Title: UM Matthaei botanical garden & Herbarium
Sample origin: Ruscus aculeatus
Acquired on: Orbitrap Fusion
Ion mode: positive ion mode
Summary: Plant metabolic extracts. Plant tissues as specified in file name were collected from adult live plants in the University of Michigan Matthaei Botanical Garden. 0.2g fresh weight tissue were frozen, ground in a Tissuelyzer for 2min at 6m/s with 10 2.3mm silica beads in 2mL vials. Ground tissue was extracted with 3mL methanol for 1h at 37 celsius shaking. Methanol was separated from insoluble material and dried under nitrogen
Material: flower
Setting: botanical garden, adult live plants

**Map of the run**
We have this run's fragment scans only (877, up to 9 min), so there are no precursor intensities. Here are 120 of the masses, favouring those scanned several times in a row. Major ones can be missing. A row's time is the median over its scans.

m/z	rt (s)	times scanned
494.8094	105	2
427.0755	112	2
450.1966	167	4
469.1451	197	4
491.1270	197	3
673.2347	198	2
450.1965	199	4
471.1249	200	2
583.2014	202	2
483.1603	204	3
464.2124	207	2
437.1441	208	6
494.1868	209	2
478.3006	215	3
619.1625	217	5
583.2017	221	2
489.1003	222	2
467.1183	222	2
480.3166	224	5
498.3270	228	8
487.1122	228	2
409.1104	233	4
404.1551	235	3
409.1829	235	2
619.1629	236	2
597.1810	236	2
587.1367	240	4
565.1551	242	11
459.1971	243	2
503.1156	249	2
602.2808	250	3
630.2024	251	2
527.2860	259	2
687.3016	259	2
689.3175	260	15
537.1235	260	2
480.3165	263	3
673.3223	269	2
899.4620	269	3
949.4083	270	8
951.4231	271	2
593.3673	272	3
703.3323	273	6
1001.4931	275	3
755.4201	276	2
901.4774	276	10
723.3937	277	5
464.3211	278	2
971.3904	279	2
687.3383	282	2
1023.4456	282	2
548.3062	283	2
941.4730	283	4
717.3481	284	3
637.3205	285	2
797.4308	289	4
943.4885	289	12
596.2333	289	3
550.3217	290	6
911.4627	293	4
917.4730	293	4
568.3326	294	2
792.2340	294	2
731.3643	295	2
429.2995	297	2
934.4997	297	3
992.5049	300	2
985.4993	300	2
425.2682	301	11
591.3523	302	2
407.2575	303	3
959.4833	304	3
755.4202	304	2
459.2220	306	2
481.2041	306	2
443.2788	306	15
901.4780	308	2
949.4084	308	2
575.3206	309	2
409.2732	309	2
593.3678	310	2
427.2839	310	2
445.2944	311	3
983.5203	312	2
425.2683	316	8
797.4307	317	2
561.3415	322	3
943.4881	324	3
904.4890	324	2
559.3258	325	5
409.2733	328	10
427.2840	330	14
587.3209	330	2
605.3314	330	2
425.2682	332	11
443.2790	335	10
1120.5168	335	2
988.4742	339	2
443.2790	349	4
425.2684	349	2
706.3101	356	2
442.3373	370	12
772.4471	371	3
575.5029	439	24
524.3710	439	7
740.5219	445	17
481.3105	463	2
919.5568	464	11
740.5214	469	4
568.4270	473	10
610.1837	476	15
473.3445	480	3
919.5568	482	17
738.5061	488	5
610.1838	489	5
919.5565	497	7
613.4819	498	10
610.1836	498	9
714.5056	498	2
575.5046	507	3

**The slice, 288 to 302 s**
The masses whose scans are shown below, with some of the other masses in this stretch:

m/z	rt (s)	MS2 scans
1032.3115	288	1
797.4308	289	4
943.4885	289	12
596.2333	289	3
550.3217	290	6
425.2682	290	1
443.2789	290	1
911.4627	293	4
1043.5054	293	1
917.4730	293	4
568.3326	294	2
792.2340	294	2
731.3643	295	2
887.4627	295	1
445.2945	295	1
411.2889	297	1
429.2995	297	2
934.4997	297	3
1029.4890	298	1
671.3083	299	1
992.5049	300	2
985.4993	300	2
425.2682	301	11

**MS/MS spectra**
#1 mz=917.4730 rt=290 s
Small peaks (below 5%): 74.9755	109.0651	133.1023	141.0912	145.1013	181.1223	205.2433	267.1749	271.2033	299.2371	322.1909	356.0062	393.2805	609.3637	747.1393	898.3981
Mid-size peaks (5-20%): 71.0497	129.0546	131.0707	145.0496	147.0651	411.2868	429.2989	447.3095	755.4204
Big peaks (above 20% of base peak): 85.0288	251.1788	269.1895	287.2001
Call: C45H73O19+; most likely C45H72O19 as [M+H]+. No structure assigned. Class: Steroids and steroid derivatives.

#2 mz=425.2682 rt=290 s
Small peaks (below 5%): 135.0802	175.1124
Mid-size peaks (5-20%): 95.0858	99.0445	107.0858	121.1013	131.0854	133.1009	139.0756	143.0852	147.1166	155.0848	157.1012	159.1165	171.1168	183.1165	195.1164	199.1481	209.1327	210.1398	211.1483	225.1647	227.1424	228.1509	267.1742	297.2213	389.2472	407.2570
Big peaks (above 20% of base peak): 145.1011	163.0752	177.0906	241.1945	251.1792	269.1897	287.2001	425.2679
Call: Ion formula C27H37O4+; adduct and structure open.

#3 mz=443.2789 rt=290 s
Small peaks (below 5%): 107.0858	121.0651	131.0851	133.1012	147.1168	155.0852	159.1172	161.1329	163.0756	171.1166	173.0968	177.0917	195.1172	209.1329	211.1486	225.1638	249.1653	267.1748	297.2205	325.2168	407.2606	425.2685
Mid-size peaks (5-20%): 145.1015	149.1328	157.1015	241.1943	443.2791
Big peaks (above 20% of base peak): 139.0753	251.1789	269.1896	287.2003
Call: Ion formula C27H39O5+; adduct and structure open.

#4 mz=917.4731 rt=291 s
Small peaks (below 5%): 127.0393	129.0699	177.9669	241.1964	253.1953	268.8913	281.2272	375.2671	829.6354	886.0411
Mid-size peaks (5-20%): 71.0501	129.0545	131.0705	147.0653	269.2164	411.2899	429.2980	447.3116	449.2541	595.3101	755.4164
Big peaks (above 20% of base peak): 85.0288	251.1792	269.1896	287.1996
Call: C45H73O19+; most likely C45H72O19 as [M+H]+. No structure assigned. Class: Steroids and steroid derivatives.

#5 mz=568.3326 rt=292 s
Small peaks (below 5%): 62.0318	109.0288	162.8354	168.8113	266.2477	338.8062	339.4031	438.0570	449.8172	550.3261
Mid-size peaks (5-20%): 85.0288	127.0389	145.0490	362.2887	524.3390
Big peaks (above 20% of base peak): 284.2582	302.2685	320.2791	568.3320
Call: C26H50NO12+; most likely C26H49NO12 as [M+H]+. No structure assigned.

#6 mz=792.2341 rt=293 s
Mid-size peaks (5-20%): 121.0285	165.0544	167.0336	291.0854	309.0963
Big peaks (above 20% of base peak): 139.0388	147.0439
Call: C36H42NO19+; most likely C36H38O19 as [M+NH4]+. No structure assigned.

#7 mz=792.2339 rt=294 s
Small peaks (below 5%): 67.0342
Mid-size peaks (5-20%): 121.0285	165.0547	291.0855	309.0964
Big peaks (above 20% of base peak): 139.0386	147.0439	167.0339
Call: C36H42NO19+; most likely C36H38O19 as [M+NH4]+. No structure assigned.

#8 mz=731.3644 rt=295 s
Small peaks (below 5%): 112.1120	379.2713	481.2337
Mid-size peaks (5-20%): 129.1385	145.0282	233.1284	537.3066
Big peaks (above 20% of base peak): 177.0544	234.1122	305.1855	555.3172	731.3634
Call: C40H51N4O9+; most likely C40H50N4O9 as [M+H]+. No structure assigned. Class: Cinnamic acids and derivatives.
Ranked candidates for C40H50N4O9 [M+H]+:
- COc1cc(C=CC(=O)NCCCNCCCCN(CCCNC(=O)C=Cc2ccc(O)c(OC)c2)C(=O)C=Cc2ccc(O)c(OC)c2)ccc1O (in silico) 21%
- not listed 79%

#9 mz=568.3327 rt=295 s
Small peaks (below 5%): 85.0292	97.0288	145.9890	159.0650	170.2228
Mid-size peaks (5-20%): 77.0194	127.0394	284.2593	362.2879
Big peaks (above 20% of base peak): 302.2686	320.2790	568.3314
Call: C26H50NO12+; most likely C26H49NO12 as [M+H]+. No structure assigned.

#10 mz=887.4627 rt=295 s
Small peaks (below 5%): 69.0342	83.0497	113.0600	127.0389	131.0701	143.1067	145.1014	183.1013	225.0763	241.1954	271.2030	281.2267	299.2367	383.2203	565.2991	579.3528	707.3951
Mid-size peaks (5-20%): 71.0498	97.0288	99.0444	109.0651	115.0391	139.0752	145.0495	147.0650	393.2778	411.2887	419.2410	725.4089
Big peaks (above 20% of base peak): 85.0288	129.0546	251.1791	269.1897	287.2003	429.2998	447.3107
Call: C44H71O18+; most likely C44H70O18 as [M+H]+. No structure assigned. Class: Steroids and steroid derivatives.

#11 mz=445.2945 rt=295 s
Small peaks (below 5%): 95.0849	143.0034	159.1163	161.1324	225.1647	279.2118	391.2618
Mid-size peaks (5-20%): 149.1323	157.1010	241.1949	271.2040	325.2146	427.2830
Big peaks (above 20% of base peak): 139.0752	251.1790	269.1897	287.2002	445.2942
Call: Ion formula C27H41O5+; adduct and structure open. Class: Steroids and steroid derivatives.

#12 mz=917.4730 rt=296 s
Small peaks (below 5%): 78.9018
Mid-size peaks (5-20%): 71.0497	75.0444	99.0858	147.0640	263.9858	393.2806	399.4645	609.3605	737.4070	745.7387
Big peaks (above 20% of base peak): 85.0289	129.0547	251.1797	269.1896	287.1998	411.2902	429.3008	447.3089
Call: C45H73O19+; most likely C45H72O19 as [M+H]+. No structure assigned. Class: Steroids and steroid derivatives.

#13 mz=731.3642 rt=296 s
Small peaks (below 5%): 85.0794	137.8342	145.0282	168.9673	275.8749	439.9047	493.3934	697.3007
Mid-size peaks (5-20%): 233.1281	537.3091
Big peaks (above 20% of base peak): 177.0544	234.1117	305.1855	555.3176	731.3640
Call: C40H51N4O9+; most likely C40H50N4O9 as [M+H]+. No structure assigned. Class: Cinnamic acids and derivatives.
Ranked candidates for C40H50N4O9 [M+H]+:
- COc1cc(C=CC(=O)NCCCNCCCCN(CCCNC(=O)C=Cc2ccc(O)c(OC)c2)C(=O)C=Cc2ccc(O)c(OC)c2)ccc1O (in silico) 21%
- not listed 79%

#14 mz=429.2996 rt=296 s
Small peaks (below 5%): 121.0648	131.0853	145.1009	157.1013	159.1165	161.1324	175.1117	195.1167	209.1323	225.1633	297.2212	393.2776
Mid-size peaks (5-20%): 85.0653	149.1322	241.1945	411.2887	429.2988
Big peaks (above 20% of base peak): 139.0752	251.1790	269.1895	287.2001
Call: Ion formula C27H41O4+; adduct and structure open. May be an in-source fragment.

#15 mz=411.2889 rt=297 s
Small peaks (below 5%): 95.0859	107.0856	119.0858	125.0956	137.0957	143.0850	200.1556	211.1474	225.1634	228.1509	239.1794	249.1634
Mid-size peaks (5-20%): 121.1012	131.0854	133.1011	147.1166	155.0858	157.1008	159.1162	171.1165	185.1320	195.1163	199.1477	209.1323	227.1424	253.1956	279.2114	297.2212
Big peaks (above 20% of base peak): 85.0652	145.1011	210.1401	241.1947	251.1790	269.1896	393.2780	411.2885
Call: Ion formula C27H39O3+; adduct and structure open.

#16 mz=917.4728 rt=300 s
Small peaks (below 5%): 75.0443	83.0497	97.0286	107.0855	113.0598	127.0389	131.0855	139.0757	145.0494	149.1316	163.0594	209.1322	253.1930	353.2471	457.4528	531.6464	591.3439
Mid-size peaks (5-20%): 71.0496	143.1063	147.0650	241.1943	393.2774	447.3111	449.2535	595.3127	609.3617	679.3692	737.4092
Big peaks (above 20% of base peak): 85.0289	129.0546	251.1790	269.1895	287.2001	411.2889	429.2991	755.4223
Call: C45H73O19+; most likely C45H72O19 as [M+H]+. No structure assigned. Class: Steroids and steroid derivatives.

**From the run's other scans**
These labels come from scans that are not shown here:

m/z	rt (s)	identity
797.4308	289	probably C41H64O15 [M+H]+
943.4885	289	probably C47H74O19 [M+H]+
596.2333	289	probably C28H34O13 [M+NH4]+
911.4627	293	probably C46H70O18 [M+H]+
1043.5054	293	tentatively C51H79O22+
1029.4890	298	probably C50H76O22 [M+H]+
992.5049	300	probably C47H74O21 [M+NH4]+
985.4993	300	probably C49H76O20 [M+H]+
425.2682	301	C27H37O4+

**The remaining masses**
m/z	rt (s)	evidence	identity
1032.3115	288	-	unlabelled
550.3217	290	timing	probably [M+H-H2O]+ of the molecule that gives 568.3326 (C26H49NO12)
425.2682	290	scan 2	C27H37O4+
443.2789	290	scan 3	C27H39O5+
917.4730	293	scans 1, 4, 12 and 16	probably C45H72O19 [M+H]+
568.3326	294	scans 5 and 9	probably C26H49NO12 [M+H]+
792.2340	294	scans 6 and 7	probably C36H38O19 [M+NH4]+
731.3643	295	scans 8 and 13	probably C40H50N4O9 [M+H]+
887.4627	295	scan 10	probably C44H70O18 [M+H]+
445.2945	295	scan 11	C27H41O5+
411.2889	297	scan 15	C27H39O3+
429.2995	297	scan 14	C27H41O4+
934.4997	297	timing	probably [M+NH4]+ of the molecule that gives 917.4730 (C45H72O19)
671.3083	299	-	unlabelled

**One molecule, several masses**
- At 293 s, 2 masses probably come from one molecule, C45H72O19: 917.4730 [M+H]+ and 934.4997 [M+NH4]+.
- At 294 s, 2 masses probably come from one molecule, C26H49NO12: 568.3326 [M+H]+ and 550.3217 [M+H-H2O]+.